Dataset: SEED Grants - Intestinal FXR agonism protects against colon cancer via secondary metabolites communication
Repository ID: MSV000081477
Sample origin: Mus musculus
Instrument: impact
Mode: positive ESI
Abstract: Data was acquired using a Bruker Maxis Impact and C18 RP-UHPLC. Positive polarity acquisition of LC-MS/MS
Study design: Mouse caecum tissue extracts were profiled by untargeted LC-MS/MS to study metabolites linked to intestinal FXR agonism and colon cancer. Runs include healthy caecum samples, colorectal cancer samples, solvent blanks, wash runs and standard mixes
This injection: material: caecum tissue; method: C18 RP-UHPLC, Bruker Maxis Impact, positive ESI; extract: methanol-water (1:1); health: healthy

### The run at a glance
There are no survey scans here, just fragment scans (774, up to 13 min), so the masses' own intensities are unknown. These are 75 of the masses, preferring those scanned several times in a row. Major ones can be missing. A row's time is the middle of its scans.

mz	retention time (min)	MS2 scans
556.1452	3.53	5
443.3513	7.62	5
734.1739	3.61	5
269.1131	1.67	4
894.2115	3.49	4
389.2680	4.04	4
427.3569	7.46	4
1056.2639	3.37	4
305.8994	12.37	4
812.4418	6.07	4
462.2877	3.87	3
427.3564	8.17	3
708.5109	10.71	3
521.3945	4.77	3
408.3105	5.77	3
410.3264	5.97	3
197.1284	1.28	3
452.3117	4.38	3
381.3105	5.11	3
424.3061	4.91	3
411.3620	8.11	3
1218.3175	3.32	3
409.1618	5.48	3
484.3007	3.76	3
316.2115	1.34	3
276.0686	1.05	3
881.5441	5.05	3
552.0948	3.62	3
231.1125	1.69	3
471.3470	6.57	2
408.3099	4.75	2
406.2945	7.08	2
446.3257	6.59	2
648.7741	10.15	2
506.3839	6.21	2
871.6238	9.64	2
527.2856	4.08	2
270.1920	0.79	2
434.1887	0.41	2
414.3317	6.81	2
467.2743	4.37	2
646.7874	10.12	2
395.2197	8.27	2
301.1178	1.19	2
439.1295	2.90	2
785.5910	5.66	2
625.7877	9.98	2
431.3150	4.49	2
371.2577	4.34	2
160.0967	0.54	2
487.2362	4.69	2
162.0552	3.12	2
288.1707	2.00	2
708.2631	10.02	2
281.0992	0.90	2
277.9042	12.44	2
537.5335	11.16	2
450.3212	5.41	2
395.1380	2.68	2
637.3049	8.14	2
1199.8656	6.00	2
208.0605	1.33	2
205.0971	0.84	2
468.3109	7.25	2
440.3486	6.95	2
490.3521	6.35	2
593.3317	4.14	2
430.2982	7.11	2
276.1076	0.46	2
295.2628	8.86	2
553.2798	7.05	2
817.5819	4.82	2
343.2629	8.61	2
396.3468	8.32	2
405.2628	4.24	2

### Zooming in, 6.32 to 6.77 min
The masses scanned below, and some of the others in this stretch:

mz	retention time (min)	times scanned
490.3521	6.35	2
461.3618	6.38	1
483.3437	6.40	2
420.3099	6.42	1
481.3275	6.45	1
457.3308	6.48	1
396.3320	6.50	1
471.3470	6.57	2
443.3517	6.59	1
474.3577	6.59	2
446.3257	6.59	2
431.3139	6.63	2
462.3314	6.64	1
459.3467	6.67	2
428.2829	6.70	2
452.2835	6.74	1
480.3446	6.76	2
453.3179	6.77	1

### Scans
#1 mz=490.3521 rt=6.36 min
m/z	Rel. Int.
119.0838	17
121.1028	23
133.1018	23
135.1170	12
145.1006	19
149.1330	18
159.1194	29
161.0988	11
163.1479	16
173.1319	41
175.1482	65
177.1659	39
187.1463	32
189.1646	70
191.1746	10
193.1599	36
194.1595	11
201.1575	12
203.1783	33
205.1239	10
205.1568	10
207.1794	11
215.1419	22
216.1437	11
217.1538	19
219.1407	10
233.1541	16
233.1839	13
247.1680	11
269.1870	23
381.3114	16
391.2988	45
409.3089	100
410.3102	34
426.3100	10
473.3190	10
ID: Best ion formula, uncertain: C29H48NO5+. This ion alone may not settle the call. (p = 0.82).
Annotated peaks: m/z 133.1018 C10H13+ | m/z 135.1170 C10H15+ | m/z 145.1006 C11H13+ | m/z 149.1330 C11H17+ | m/z 163.1479 C12H19+ | m/z 173.1319 C13H17+ | m/z 175.1482 C13H19+ | m/z 189.1646 C14H21+ | m/z 233.1541 C15H21O2+ | m/z 391.2988 C28H39O+ | m/z 409.3089 C28H41O2+

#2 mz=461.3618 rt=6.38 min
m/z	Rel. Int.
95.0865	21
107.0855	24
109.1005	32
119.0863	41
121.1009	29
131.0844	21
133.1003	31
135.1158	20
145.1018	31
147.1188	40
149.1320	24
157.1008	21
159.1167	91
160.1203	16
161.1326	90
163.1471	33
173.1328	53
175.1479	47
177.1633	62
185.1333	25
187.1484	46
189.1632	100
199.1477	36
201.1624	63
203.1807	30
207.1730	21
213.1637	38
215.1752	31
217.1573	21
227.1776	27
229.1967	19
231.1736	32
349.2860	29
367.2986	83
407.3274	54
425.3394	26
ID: Likely formula C29H48O4 ([M+H]+, ion C29H49O4+). (p = 0.75).
Annotated peaks: m/z 95.0865 C7H11+ | m/z 107.0855 C8H11+ | m/z 109.1005 C8H13+ | m/z 119.0863 C9H11+ | m/z 121.1009 C9H13+ | m/z 133.1003 C10H13+ | m/z 145.1018 C11H13+ | m/z 149.1320 C11H17+ | m/z 157.1008 C12H13+ | m/z 159.1167 C12H15+ | m/z 161.1326 C12H17+ | m/z 173.1328 C13H17+ | m/z 175.1479 C13H19+ | m/z 177.1633 C13H21+ | m/z 185.1333 C14H17+ | m/z 187.1484 C14H19+ | m/z 189.1632 C14H21+ | m/z 199.1477 C15H19+ | m/z 213.1637 C16H21+ | m/z 231.1736 C16H23O+ | m/z 367.2986 C26H39O+

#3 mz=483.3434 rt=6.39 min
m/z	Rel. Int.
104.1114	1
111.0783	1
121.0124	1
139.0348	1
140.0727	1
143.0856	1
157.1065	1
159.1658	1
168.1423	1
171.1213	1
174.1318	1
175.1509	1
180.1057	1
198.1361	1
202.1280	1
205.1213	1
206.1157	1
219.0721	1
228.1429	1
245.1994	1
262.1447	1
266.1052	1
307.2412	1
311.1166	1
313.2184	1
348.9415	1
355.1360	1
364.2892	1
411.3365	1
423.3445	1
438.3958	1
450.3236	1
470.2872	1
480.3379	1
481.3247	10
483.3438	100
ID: Elutes with scan 2, and together they fit one molecule, C29H48O4, as [M+H]+ there and [M+Na]+ here. That would make the ion C29H48NaO4+.

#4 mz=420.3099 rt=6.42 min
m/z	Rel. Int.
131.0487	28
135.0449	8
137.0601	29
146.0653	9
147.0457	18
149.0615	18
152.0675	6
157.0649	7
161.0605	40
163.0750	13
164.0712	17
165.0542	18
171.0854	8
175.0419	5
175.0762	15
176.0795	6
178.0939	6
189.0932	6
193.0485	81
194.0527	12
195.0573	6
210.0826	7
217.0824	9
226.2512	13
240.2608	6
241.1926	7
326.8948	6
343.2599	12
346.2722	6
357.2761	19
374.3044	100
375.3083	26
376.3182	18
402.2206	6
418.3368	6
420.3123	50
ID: Losses from the precursor: CH2O2 to 374.3044. By mass alone: 137.0601 C8H9O2+, 131.0487 C9H7O+. No formula scored well. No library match.

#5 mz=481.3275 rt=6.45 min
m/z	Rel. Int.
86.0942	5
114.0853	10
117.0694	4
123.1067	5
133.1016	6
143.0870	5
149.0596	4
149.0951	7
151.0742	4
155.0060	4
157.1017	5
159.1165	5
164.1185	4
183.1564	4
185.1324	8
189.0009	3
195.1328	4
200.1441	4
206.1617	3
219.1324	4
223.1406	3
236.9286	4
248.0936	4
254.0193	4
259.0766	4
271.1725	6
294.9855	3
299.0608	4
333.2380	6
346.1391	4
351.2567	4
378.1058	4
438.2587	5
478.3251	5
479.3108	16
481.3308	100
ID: By mass alone: 164.1185 C9H14N3+, 159.1165 C12H15+, 157.1017 C12H13+, 133.1016 C10H13+, 117.0694 C9H9+. No formula scored well. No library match.

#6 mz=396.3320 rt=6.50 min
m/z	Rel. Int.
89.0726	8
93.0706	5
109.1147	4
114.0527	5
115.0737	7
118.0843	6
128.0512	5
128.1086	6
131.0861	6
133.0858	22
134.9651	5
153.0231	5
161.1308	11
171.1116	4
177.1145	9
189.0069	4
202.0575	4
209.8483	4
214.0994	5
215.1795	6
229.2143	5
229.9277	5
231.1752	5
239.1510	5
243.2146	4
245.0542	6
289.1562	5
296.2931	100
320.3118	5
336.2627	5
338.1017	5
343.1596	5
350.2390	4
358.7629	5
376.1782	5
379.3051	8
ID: By mass alone: 133.0858 C6H13O3+, 131.0861 C10H11+. No formula scored well. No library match.

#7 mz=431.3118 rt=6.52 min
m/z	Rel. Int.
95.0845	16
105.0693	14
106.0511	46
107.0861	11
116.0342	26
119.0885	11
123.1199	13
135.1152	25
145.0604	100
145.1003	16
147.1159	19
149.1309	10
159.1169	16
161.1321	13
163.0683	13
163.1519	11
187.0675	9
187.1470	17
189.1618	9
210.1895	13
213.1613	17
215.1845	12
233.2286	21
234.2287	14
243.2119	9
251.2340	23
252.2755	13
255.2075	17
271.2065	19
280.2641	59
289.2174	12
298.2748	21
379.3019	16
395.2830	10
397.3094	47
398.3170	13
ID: Best ion formula, uncertain: C22H43N2O6+. A better scan would help confirm this.

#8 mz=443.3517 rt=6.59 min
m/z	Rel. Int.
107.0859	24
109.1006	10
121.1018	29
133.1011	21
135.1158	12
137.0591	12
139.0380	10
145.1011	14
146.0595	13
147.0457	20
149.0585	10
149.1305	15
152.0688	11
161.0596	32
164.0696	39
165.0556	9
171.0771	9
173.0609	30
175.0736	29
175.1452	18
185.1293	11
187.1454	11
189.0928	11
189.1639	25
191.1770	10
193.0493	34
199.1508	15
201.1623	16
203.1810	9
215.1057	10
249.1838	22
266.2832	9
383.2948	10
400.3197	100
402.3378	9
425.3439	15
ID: Composition C29H47O3+; not identified further. A better scan would help confirm this. Much of the strong signal is not assigned to this ion.

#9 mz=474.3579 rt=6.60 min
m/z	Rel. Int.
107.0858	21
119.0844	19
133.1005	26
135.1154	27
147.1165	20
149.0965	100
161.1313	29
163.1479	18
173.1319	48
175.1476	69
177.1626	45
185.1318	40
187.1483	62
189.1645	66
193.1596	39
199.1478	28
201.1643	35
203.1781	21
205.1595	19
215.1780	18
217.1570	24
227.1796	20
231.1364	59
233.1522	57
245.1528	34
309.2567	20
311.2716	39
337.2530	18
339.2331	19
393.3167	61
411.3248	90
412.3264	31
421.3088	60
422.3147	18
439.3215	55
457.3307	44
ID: Likely formula C29H44O4 ([M+NH4]+, ion C29H48NO4+). (p = 0.98).
Annotated peaks: m/z 107.0858 C8H11+ | m/z 133.1005 C10H13+ | m/z 147.1165 C11H15+ | m/z 149.0965 C10H13O+ | m/z 163.1479 C12H19+ | m/z 173.1319 C13H17+ | m/z 175.1476 C13H19+ | m/z 185.1318 C14H17+ | m/z 187.1483 C14H19+ | m/z 189.1645 C14H21+ | m/z 193.1596 C13H21O+ | m/z 199.1478 C15H19+ | m/z 201.1643 C15H21+ | m/z 205.1595 C14H21O+ | m/z 227.1796 C17H23+ | m/z 245.1528 C16H21O2+ | m/z 309.2567 C23H33+ | m/z 411.3248 C28H43O2+ | m/z 421.3088 C29H41O2+ | m/z 439.3215 C29H43O3+ | m/z 457.3307 C29H45O4+
Structure candidates for C29H44O4 [M+NH4]+, most likely first: CC(C)=CCCC1=C2C(CC3(C)C2CC(O)C2C4(C)CCC(O)C(C)C4CCC23C)OC1=O: 0.06 | 30-Norhederagenin, C=C1CCC2(C(=O)O)CCC3(C)C(=CCC4C5(C)CCC(O)C(C)(CO)C5CCC43C)C2C1: 0.03 | CC1CCCC2(C(=O)O)CCC3(C)C(=CCC4C5(C)CC(=O)C(O)C(C)(C)C5CCC43C)C12: 0.03 | something else: 0.88

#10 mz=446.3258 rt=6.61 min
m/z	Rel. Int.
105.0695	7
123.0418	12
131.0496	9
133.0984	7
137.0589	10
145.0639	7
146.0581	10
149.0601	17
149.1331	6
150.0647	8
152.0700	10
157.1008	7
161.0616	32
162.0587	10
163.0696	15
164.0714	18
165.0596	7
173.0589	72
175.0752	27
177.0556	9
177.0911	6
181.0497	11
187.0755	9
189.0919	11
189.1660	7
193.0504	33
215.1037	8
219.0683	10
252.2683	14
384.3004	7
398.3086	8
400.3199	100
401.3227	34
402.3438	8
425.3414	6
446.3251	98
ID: Composition C27H44NO4+; not identified further. (p = 0.97).
Annotated peaks: m/z 105.0695 C8H9+ | m/z 131.0496 C9H7O+ | m/z 137.0589 C8H9O2+ | m/z 145.0639 C10H9O+ | m/z 149.0601 C9H9O2+ | m/z 149.1331 C11H17+ | m/z 152.0700 C8H10NO2+ | m/z 157.1008 C12H13+ | m/z 164.0714 C9H10NO2+ | m/z 173.0589 C11H9O2+ | m/z 175.0752 C11H11O2+ | m/z 177.0556 C10H9O3+ | m/z 177.0911 C11H13O2+ | m/z 181.0497 C9H9O4+ | m/z 187.0755 C12H11O2+ | m/z 189.0919 C12H13O2+ | m/z 193.0504 C10H9O4+ | m/z 252.2683 C17H34N+ | m/z 400.3199 C26H42NO2+ | m/z 446.3251 precursor

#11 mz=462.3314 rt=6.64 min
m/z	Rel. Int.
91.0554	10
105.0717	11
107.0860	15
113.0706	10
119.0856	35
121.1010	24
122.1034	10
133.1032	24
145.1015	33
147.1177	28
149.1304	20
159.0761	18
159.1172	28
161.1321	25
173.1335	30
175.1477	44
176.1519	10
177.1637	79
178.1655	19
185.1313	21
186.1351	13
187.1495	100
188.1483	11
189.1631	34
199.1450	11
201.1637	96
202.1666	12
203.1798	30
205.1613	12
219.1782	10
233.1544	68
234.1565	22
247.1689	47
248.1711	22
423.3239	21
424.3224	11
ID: Likely formula C26H43N3O4 ([M+H]+, ion C26H44N3O4+). A better scan would help confirm this. (p = 0.71).
Annotated peaks: m/z 107.0860 C8H11+ | m/z 113.0706 C5H9N2O+ | m/z 119.0856 C9H11+ | m/z 121.1010 C9H13+ | m/z 145.1015 C11H13+ | m/z 147.1177 C11H15+ | m/z 159.0761 C6H11N2O3+ | m/z 159.1172 C12H15+ | m/z 161.1321 C12H17+ | m/z 173.1335 C13H17+ | m/z 175.1477 C13H19+ | m/z 177.1637 C13H21+ | m/z 189.1631 C14H21+ | m/z 199.1450 C10H19N2O2+ | m/z 201.1637 C15H21+ | m/z 203.1798 C15H23+ | m/z 233.1544 C15H21O2+ | m/z 247.1689 C16H23O2+

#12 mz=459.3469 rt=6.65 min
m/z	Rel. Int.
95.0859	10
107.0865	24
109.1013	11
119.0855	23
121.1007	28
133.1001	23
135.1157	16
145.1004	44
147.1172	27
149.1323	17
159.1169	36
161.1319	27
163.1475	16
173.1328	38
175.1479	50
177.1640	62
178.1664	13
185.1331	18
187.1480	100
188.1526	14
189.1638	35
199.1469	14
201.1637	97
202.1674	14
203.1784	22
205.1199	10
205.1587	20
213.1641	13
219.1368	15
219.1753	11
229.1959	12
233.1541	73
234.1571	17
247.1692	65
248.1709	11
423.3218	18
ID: Likely formula C29H46O4 ([M+H]+, ion C29H47O4+). (p = 0.99). Likely class: Prenol lipids.
Annotated peaks: m/z 95.0859 C7H11+ | m/z 107.0865 C8H11+ | m/z 109.1013 C8H13+ | m/z 119.0855 C9H11+ | m/z 121.1007 C9H13+ | m/z 145.1004 C11H13+ | m/z 147.1172 C11H15+ | m/z 149.1323 C11H17+ | m/z 159.1169 C12H15+ | m/z 161.1319 C12H17+ | m/z 163.1475 C12H19+ | m/z 173.1328 C13H17+ | m/z 175.1479 C13H19+ | m/z 177.1640 C13H21+ | m/z 185.1331 C14H17+ | m/z 187.1480 C14H19+ | m/z 189.1638 C14H21+ | m/z 201.1637 C15H21+ | m/z 205.1587 C14H21O+ | m/z 213.1641 C16H21+ | m/z 219.1753 C15H23O+ | m/z 229.1959 C17H25+ | m/z 233.1541 C15H21O2+ | m/z 247.1692 C16H23O2+

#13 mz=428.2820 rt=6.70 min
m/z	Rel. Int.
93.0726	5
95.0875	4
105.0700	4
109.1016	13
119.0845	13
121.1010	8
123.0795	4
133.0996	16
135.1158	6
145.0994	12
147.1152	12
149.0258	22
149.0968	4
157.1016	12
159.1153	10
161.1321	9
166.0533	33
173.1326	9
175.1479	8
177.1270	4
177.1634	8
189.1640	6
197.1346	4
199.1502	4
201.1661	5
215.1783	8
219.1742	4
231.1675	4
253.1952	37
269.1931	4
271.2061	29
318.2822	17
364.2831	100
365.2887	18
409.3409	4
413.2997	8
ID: Composition C23H42NO4S+; not identified further. A better scan would help confirm this.

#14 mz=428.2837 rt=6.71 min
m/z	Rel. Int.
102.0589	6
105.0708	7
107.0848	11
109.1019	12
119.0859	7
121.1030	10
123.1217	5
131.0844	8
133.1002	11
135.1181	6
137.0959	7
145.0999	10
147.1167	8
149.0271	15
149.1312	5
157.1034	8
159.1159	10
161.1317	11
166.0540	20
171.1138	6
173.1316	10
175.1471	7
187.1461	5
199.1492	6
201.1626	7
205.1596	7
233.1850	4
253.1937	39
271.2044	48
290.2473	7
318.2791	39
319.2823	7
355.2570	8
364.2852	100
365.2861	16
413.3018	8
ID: Likely formula C23H41NO4S ([M+H]+, ion C23H42NO4S+). (p = 0.92). Likely class: Carboxylic acids and derivatives.
Annotated peaks: m/z 105.0708 C8H9+ | m/z 107.0848 C8H11+ | m/z 109.1019 C8H13+ | m/z 119.0859 C9H11+ | m/z 133.1002 C10H13+ | m/z 137.0959 C9H13O+ | m/z 147.1167 C11H15+ | m/z 149.0271 C5H9O3S+ | m/z 159.1159 C12H15+ | m/z 161.1317 C12H17+ | m/z 166.0540 C5H12NO3S+ | m/z 173.1316 C13H17+ | m/z 205.1596 C14H21O+ | m/z 290.2473 C19H32NO+ | m/z 318.2791 C21H36NO+ | m/z 364.2852 C22H38NO3+

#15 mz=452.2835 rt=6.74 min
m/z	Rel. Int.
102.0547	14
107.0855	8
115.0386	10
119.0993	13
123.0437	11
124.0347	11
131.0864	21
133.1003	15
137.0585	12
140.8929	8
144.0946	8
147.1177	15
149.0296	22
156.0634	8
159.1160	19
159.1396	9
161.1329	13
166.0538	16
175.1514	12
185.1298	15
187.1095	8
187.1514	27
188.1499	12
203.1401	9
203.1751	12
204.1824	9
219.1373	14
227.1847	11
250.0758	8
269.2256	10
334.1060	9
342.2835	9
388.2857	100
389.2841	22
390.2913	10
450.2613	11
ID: Best ion formula, uncertain: C25H42NO4S+. A better scan would help confirm this. (p = 0.82).
Annotated peaks: m/z 102.0547 C4H8NO2+ | m/z 107.0855 C8H11+ | m/z 115.0386 C5H7O3+ | m/z 123.0437 C7H7O2+ | m/z 124.0347 C7H8S+• | m/z 131.0864 C10H11+ | m/z 133.1003 C10H13+ | m/z 147.1177 C11H15+ | m/z 149.0296 C8H7NS+• | m/z 159.1160 C12H15+ | m/z 161.1329 C12H17+ | m/z 166.0538 C5H12NO3S+ | m/z 175.1514 C10H23S+ | m/z 187.1514 C11H23S+ | m/z 219.1373 C14H19O2+ | m/z 269.2256 C20H29+ | m/z 388.2857 C24H38NO3+

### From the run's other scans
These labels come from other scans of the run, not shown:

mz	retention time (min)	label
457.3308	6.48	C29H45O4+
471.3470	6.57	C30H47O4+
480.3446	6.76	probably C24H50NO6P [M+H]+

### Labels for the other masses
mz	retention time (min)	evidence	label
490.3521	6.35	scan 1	tentatively C29H48NO5+
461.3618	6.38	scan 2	probably C29H48O4 [M+H]+
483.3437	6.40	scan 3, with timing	probably [M+Na]+ of the molecule that gives 461.3618 (C29H48O4)
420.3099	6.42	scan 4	unassigned
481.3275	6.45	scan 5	unassigned
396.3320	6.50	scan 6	unassigned
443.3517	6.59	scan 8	probably C29H47O3+ (the spectrum may be mixed)
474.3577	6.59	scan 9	probably C29H44O4 [M+NH4]+
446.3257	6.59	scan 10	C27H44NO4+
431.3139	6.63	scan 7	tentatively C22H43N2O6+
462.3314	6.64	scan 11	probably C26H43N3O4 [M+H]+
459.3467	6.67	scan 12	probably C29H46O4 [M+H]+
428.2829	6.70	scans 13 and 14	probably C23H41NO4S [M+H]+
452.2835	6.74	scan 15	tentatively C25H42NO4S+
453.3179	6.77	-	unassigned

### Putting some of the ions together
- At 6.38 min, 2 masses probably come from one molecule, C29H48O4: 461.3618 [M+H]+ and 483.3437 [M+Na]+.